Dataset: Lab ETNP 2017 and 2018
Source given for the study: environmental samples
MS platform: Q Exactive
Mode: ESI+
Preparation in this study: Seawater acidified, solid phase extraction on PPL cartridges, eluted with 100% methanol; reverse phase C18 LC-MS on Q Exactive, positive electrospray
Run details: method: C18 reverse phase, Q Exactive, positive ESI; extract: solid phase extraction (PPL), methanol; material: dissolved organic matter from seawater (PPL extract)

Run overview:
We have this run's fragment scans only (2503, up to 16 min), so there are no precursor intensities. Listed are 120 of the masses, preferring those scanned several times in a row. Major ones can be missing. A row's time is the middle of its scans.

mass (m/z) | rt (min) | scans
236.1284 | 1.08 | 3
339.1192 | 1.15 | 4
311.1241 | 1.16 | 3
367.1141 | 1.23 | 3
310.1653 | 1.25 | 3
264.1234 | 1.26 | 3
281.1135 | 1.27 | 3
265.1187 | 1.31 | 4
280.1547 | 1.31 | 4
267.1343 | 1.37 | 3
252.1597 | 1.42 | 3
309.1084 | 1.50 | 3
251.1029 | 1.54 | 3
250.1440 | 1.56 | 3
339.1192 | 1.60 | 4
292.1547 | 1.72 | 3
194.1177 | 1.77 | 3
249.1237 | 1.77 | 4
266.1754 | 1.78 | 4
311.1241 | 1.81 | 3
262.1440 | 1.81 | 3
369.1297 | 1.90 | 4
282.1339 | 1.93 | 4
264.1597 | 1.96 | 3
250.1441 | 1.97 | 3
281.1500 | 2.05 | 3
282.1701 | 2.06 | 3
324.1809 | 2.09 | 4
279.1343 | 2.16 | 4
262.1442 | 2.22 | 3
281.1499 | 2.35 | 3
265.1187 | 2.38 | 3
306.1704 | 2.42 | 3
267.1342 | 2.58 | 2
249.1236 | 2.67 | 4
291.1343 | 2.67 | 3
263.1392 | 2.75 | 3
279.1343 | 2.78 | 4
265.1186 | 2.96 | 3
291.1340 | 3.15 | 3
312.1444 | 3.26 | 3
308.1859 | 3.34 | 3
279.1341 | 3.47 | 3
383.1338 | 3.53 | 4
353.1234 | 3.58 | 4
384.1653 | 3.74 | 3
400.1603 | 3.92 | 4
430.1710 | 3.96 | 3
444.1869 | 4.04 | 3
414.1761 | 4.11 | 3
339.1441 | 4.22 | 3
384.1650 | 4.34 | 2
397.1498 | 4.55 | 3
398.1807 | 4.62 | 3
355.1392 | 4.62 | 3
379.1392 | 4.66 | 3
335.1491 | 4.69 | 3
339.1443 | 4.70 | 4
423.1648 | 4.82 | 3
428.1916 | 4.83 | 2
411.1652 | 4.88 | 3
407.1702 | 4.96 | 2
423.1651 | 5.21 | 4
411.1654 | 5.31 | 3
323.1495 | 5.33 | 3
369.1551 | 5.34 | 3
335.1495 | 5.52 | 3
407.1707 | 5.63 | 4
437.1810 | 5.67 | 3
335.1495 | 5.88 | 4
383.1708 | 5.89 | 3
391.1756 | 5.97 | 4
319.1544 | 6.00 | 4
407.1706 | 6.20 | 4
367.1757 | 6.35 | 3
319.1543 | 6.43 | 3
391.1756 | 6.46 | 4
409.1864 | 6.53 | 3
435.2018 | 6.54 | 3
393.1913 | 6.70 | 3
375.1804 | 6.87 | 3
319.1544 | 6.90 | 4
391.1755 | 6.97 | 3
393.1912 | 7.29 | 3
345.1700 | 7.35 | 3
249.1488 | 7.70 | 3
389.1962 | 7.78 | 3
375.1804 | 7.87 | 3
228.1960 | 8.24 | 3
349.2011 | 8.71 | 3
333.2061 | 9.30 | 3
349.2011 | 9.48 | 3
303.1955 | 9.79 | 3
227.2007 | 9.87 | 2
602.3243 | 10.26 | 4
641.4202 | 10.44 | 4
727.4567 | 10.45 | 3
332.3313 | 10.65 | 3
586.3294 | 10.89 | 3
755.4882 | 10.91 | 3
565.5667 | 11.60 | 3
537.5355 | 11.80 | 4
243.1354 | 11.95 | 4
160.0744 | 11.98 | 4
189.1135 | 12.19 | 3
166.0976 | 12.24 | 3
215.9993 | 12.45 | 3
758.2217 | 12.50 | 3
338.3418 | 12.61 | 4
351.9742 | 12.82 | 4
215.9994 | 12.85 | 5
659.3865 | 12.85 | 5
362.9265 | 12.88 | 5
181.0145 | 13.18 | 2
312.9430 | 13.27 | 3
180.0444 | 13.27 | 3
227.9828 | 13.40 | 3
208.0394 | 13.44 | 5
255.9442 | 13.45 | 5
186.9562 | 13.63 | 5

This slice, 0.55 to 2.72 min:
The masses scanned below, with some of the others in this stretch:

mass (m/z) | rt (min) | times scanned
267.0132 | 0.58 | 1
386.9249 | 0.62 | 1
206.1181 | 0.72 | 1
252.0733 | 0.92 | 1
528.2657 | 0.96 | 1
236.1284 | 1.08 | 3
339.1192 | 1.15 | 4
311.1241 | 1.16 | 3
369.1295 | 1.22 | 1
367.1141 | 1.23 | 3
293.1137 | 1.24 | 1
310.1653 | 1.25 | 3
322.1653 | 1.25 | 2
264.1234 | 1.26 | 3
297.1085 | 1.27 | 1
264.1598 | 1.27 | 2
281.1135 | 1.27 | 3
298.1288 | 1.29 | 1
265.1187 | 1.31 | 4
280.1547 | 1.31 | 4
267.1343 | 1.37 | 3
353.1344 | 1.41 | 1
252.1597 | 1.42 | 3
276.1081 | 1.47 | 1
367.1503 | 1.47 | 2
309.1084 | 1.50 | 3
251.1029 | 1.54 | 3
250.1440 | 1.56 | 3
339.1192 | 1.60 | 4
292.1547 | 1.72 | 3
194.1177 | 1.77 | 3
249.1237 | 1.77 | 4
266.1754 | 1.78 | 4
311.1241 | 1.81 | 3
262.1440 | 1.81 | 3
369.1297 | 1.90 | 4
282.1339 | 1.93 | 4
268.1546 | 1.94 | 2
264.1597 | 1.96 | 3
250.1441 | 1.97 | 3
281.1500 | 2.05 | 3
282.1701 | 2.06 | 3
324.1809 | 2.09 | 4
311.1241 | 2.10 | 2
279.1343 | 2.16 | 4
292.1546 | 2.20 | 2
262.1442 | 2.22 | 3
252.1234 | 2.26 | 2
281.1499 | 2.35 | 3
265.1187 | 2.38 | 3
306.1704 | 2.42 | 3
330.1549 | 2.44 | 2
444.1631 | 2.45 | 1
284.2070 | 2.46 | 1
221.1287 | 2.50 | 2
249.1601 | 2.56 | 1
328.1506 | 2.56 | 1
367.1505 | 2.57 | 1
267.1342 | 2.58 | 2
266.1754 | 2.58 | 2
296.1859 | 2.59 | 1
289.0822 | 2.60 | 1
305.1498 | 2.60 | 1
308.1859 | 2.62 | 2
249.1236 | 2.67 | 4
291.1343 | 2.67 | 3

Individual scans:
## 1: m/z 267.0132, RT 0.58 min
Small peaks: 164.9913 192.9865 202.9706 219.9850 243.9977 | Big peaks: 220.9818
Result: Reads as inorganic or metal-containing ion.

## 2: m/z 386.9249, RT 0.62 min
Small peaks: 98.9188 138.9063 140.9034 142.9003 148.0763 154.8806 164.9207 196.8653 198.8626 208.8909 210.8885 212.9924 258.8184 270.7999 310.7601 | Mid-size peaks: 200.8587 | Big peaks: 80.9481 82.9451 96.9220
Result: Reads as inorganic or metal-containing ion.

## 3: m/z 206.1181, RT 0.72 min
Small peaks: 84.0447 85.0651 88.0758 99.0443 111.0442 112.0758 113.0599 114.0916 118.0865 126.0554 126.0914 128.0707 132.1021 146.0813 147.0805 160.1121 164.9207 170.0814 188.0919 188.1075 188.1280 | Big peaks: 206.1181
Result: Tentative composition C12H16NO2+. The call may need more than this one scan.
Assigned peaks:
206.1181 precursor
188.1075 C12H14NO+
160.1121 C11H14N+
147.0805 C10H11O+
128.0707 C6H10NO2+
126.0914 C7H12NO+
126.0554 C6H8NO2+
118.0865 C5H12NO2+
114.0916 C6H12NO+
113.0599 C6H9O2+
112.0758 C6H10NO+
111.0442 C6H7O2+
99.0443 C5H7O2+
88.0758 C4H10NO+
85.0651 C5H9O+
84.0447 C4H6NO+

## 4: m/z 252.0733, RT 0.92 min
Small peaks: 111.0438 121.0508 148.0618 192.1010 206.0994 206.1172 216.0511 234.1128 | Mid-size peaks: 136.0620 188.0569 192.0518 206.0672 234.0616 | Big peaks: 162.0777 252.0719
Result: [M+H]+ of C9H9N5O4, probably 2-(9H-purin-6-ylamino)butanedioic acid, O=C(O)CC(Nc1ncnc2[nH]cnc12)C(=O)O. Likely class: Carboxylic acids and derivatives.
Structure candidates for C9H9N5O4 [M+H]+, most likely first:
2-(9H-purin-6-ylamino)butanedioic acid, O=C(O)CC(Nc1ncnc2[nH]cnc12)C(=O)O: 0.70
none of these: 0.30
Assigned peaks:
252.0719 precursor
234.0616 C9H8N5O3+
206.0672 C8H8N5O2+
192.0518 C7H6N5O2+
188.0569 C8H6N5O+
162.0777 C7H8N5+
148.0618 C6H6N5+
136.0620 C5H6N5+ protonated adenine

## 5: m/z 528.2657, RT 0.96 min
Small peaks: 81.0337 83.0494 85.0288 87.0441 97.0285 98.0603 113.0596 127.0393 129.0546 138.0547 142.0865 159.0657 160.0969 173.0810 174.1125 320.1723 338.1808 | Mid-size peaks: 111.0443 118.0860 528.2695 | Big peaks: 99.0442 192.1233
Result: Likely formula C22H41NO13 ([M+H]+, ion C22H42NO13+). Likely class: Organooxygen compounds.
Assigned peaks:
528.2695 precursor
338.1808 C14H28NO8+
192.1233 C8H18NO4+
174.1125 C8H16NO3+
173.0810 C8H13O4+
160.0969 C7H14NO3+
159.0657 C7H11O4+
142.0865 C7H12NO2+
138.0547 C7H8NO2+
129.0546 C6H9O3+
127.0393 C6H7O3+
118.0860 C5H12NO2+
113.0596 C6H9O2+
111.0443 C6H7O2+
99.0442 C5H7O2+
98.0603 C5H8NO+
97.0285 C5H5O2+
87.0441 C4H7O2+
85.0288 C4H5O2+
83.0494 C5H7O+
81.0337 C5H5O+

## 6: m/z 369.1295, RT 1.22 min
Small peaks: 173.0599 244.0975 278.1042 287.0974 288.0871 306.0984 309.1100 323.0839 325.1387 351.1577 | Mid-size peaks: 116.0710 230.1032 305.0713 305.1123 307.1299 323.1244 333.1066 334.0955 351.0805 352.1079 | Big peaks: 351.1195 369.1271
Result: Composition C16H21N2O8+; not identified further. Another ion of the same compound would help confirm this.
Assigned peaks:
369.1271 precursor
351.1195 C16H19N2O7+
323.1244 C15H19N2O6+
307.1299 C15H19N2O5+
306.0984 C15H16NO6+
288.0871 C15H14NO5+
244.0975 C14H14NO3+
230.1032 C10H16NO5+
173.0599 C11H9O2+
116.0710 C5H10NO2+

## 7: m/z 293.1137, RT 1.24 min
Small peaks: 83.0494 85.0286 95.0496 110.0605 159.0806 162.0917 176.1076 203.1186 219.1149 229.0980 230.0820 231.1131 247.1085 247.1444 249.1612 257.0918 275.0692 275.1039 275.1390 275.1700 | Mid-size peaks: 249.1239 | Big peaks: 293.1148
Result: Composition C14H17N2O5+; not identified further.
Assigned peaks:
293.1148 precursor
257.0918 C14H13N2O3+
249.1239 C13H17N2O3+
247.1085 C13H15N2O3+
231.1131 C13H15N2O2+
230.0820 C13H12NO3+
229.0980 C13H13N2O2+
203.1186 C12H15N2O+
176.1076 C11H14NO+
162.0917 C10H12NO+
159.0806 C11H11O+
110.0605 C6H8NO+
95.0496 C6H7O+
85.0286 C4H5O2+
83.0494 C5H7O+

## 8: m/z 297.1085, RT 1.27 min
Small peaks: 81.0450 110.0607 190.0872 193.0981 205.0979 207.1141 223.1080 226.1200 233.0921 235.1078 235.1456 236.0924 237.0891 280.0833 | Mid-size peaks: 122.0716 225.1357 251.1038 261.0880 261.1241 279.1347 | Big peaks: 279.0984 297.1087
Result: Composition C13H17N2O6+; not identified further.
Assigned peaks:
297.1087 precursor
279.0984 C13H15N2O5+
261.0880 C13H13N2O4+
251.1038 C12H15N2O4+
236.0924 C12H14NO4+
235.1078 C12H15N2O3+
233.0921 C12H13N2O3+
223.1080 C11H15N2O3+
205.0979 C11H13N2O2+
193.0981 C10H13N2O2+
190.0872 C11H12NO2+
110.0607 C6H8NO+
81.0450 C4H5N2+

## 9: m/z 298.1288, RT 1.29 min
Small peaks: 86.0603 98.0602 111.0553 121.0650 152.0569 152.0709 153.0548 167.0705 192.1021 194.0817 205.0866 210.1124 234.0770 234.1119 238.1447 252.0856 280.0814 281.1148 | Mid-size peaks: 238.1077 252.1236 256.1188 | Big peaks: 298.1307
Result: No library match. Candidate ion formulas, none certain: C14H20NO6+, score 0.82. Top candidate: [M+H]+ of C14H19NO6. Under C14H20NO6+: assigned ions: 256.1188 C12H18NO5+, 252.1236 C13H18NO4+, 238.1077 C12H16NO4+, 234.1119 C13H16NO3+, 234.0770 C12H12NO4+, 210.1124 C11H16NO3+, 205.0866 C12H13O3+, 194.0817 C10H12NO3+, 192.1021 C11H14NO2+, 167.0705 C9H11O3+, 153.0548 C8H9O3+, 152.0709 C8H10NO2+, 121.0650 C8H9O+, 98.0602 C5H8NO+, 86.0603 C4H8NO+. Neutral losses: C2H2O to 256.1188, CH2O2 to 252.1236, C2H4O2 to 238.1077, CH2O2 + H2O to 234.1119.

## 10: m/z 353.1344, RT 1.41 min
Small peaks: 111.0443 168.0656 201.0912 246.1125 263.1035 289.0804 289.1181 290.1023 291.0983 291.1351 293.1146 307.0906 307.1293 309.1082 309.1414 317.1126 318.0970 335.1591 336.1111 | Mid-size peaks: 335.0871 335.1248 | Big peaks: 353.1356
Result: Composition C16H21N2O7+; not identified further.
Assigned peaks:
353.1356 precursor
335.1248 C16H19N2O6+
318.0970 C16H16NO6+
317.1126 C16H17N2O5+
309.1082 C14H17N2O6+
307.1293 C15H19N2O5+
291.1351 C15H19N2O4+
291.0983 C14H15N2O5+
290.1023 C15H16NO5+
289.1181 C15H17N2O4+
263.1035 C13H15N2O4+
246.1125 C14H16NO3+
201.0912 C13H13O2+
168.0656 C8H10NO3+
111.0443 C6H7O2+

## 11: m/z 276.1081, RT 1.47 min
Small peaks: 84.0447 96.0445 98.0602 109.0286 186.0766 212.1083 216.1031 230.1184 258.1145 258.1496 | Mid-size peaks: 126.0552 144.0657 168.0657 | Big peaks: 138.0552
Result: [M+H-H2O]+ of C11H19NO8, probably N-Acetylmuramic Acid, CC(=O)NC1C(O)OC(CO)C(O)C1OC(C)C(=O)O. Likely class: Organooxygen compounds.
Structure candidates, most likely first:
N-Acetylmuramic Acid, CC(=O)NC1C(O)OC(CO)C(O)C1OC(C)C(=O)O as [M+H-H2O]+: 0.76
CC(O)=NC1C2OCC(O2)C(O)C1OC(C)C(=O)O as [M+H]+: 0.13
none of these: 0.11
Assigned peaks:
186.0766 C8H12NO4+
168.0657 C8H10NO3+
144.0657 C6H10NO3+
138.0552 C7H8NO2+
126.0552 C6H8NO2+
98.0602 C5H8NO+
96.0445 C5H6NO+
84.0447 C4H6NO+

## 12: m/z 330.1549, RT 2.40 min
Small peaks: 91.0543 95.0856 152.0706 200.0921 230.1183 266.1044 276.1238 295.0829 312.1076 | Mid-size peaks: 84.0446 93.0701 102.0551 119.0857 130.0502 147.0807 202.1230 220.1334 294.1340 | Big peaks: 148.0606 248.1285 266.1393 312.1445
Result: Composition C15H24NO7+; not identified further.
Assigned peaks:
312.1445 C15H22NO6+
294.1340 C15H20NO5+
276.1238 C15H18NO4+
266.1393 C14H20NO4+
248.1285 C14H18NO3+
230.1183 C14H16NO2+
220.1334 C13H18NO2+
202.1230 C13H16NO+
200.0921 C9H14NO4+
152.0706 C8H10NO2+
148.0606 C5H10NO4+
147.0807 C10H11O+
130.0502 C5H8NO3+
119.0857 C9H11+
102.0551 C4H8NO2+
95.0856 C7H11+
93.0701 C7H9+
91.0543 C7H7+
84.0446 C4H6NO+

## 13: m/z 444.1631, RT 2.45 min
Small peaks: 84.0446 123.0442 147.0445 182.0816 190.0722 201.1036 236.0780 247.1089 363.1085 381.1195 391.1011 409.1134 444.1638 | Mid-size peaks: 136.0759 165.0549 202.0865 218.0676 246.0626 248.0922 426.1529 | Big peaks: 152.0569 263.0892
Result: Likely formula C19H21N7O6 ([M+H]+, ion C19H22N7O6+). Likely class: Carboxylic acids and derivatives.
Assigned peaks:
444.1638 precursor
426.1529 C19H20N7O5+
263.0892 C10H11N6O3+
248.0922 C13H14NO4+
247.1089 C13H15N2O3+
246.0626 C10H8N5O3+
236.0780 C9H10N5O3+
218.0676 C9H8N5O2+
202.0865 C12H12NO2+
190.0722 C8H8N5O+
182.0816 C9H12NO3+
165.0549 C9H9O3+
152.0569 C5H6N5O+
147.0445 C9H7O2+
136.0759 C8H10NO+
123.0442 C7H7O2+
84.0446 C4H6NO+

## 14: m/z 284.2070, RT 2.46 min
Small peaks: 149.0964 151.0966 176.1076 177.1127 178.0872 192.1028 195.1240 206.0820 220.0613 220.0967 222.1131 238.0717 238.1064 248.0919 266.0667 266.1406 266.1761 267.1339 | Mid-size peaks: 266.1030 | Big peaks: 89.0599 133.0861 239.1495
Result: Likely formula C12H26O6 ([M+NH4]+, ion C12H30NO6+). Likely class: Organooxygen compounds.
Structure candidates for C12H26O6 [M+NH4]+, most likely first:
3,6,9,12,15-Pentaoxaheptadecan-1-ol, CCOCCOCCOCCOCCOCCO: 0.41
none of these: 0.59
Assigned peaks:
239.1495 C10H23O6+
151.0966 C6H15O4+
89.0599 C4H9O2+

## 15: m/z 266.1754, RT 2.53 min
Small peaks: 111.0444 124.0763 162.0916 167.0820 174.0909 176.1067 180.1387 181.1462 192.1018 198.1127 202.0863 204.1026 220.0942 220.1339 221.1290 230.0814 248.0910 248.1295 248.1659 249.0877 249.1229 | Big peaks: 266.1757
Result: Composition C15H24NO3+; not identified further.

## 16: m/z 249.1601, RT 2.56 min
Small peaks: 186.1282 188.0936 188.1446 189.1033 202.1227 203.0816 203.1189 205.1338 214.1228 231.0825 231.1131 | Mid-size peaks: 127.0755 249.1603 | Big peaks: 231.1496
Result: Likely formula C14H20N2O2 ([M+H]+, ion C14H21N2O2+).
Assigned peaks:
249.1603 precursor
231.1496 C14H19N2O+
214.1228 C14H16NO+
203.1189 C12H15N2O+
127.0755 C7H11O2+

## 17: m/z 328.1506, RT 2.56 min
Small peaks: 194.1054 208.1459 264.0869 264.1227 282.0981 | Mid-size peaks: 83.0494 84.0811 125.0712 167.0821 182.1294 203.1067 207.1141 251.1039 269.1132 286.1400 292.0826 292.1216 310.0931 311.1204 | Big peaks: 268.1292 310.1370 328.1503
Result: Tentative composition C14H22N3O6+. Another ion of the same compound would help confirm this.
Assigned peaks:
328.1503 precursor
286.1400 C12H20N3O5+
282.0981 C13H16NO6+
269.1132 C12H17N2O5+
268.1292 C12H18N3O4+
264.0869 C13H14NO5+
208.1459 C13H20O2+•
203.1067 C13H15O2+
194.1054 C10H14N2O2+•
182.1294 C9H16N3O+
167.0821 C8H11N2O2+
125.0712 C6H9N2O+
84.0811 C5H10N+
83.0494 C5H7O+

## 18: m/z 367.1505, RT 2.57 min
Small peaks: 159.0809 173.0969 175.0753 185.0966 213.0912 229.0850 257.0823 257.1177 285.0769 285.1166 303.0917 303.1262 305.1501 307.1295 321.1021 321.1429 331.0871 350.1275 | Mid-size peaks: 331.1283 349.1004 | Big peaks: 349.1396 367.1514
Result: Composition C17H23N2O7+; not identified further. A better scan would help confirm this.
Assigned peaks:
367.1514 precursor
349.1396 C17H21N2O6+
331.1283 C17H19N2O5+
307.1295 C15H19N2O5+
305.1501 C16H21N2O4+
285.0769 C16H13O5+
257.1177 C16H17O3+
213.0912 C14H13O2+
185.0966 C13H13O+
175.0753 C11H11O2+
173.0969 C12H13O+
159.0809 C11H11O+

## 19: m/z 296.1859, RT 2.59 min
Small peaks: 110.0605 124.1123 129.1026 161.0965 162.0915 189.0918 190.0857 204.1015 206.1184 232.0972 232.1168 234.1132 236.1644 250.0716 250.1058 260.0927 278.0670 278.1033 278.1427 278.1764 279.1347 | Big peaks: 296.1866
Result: Tentative composition C16H26NO4+.

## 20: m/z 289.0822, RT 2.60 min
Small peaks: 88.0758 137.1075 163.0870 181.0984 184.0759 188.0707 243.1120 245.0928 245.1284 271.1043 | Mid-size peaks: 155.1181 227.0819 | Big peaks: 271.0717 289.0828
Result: Tentative composition C14H13N2O5+. May be an in-source fragment.
Assigned peaks:
289.0828 precursor
271.0717 C14H11N2O4+
227.0819 C13H11N2O2+
184.0759 C12H10NO+

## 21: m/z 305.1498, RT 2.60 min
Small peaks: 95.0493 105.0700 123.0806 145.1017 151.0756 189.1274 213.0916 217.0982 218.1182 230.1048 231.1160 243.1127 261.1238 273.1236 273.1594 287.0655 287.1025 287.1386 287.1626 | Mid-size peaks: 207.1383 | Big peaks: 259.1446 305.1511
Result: Composition C16H21N2O4+; not identified further. A better scan would help confirm this.
Assigned peaks:
305.1511 precursor
287.1386 C16H19N2O3+
261.1238 C14H17N2O3+
259.1446 C15H19N2O2+
207.1383 C13H19O2+
189.1274 C13H17O+
151.0756 C9H11O2+
123.0806 C8H11O+

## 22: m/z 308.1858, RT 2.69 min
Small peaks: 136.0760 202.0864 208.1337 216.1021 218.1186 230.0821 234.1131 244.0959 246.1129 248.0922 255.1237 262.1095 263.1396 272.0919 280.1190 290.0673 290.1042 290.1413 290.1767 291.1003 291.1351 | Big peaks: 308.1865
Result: Tentative composition C17H26NO4+. A better scan would help confirm this.

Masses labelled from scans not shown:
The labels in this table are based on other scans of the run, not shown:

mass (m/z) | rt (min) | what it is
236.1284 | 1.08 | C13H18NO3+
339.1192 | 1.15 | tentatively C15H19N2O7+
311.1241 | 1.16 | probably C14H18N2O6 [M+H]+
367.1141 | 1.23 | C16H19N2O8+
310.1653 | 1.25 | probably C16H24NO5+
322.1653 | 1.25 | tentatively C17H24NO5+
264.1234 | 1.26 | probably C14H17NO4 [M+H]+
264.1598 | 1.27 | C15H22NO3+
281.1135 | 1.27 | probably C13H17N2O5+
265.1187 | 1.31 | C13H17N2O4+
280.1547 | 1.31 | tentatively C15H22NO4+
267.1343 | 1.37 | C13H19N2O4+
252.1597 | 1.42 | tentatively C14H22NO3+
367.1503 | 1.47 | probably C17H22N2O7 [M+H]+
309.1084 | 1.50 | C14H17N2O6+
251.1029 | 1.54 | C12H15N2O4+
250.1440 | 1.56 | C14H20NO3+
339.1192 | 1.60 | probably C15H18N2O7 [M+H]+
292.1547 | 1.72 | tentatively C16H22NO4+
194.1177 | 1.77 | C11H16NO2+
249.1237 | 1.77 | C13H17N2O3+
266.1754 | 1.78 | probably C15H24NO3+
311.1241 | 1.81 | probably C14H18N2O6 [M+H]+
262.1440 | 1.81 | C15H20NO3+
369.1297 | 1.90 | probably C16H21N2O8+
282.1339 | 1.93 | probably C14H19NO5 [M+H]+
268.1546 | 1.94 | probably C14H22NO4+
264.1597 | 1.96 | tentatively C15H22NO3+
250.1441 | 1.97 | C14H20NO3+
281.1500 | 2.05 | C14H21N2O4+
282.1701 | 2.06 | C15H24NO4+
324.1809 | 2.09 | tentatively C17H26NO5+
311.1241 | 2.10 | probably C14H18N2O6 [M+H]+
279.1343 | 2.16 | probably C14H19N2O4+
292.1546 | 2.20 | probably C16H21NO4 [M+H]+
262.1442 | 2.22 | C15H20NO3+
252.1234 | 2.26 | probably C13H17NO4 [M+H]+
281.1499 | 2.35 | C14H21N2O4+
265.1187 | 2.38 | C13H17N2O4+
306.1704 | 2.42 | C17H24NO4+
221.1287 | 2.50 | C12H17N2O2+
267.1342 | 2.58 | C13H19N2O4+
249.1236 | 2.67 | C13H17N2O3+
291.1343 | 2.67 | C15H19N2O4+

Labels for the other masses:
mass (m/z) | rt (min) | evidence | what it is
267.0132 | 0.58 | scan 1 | probably an inorganic or metal-containing ion
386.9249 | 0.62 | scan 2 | probably an inorganic or metal-containing ion
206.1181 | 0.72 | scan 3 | tentatively C12H16NO2+
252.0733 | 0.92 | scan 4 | likely 2-(9H-purin-6-ylamino)butanedioic acid, C9H9N5O4 [M+H]+
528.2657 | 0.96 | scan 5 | probably C22H41NO13 [M+H]+
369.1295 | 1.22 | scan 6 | probably C16H21N2O8+
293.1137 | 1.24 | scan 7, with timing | probably [M+H-H2O]+ of the molecule that gives 311.1241 (C14H18N2O6)
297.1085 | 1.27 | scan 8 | C13H17N2O6+
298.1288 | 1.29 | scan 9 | no label
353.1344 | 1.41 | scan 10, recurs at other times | C16H21N2O7+ (perhaps background, or a peak's tail)
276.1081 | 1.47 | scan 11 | likely N-Acetylmuramic Acid, C11H19NO8 [M+H-H2O]+
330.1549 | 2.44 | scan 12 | C15H24NO7+
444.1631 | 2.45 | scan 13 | probably C19H21N7O6 [M+H]+
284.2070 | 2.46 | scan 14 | probably C12H26O6 [M+NH4]+
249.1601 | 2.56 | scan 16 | probably C14H20N2O2 [M+H]+
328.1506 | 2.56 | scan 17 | tentatively C14H22N3O6+
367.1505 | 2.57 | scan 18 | probably C17H23N2O7+
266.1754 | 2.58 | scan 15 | probably C15H24NO3+
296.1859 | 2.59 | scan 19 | tentatively C16H26NO4+
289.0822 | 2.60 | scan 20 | tentatively C14H13N2O5+
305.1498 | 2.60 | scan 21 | probably C16H21N2O4+
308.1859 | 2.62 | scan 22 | tentatively C17H26NO4+

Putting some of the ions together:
- At 1.16 min, 2 masses probably come from one molecule, C14H18N2O6: 311.1241 [M+H]+ and 293.1137 [M+H-H2O]+.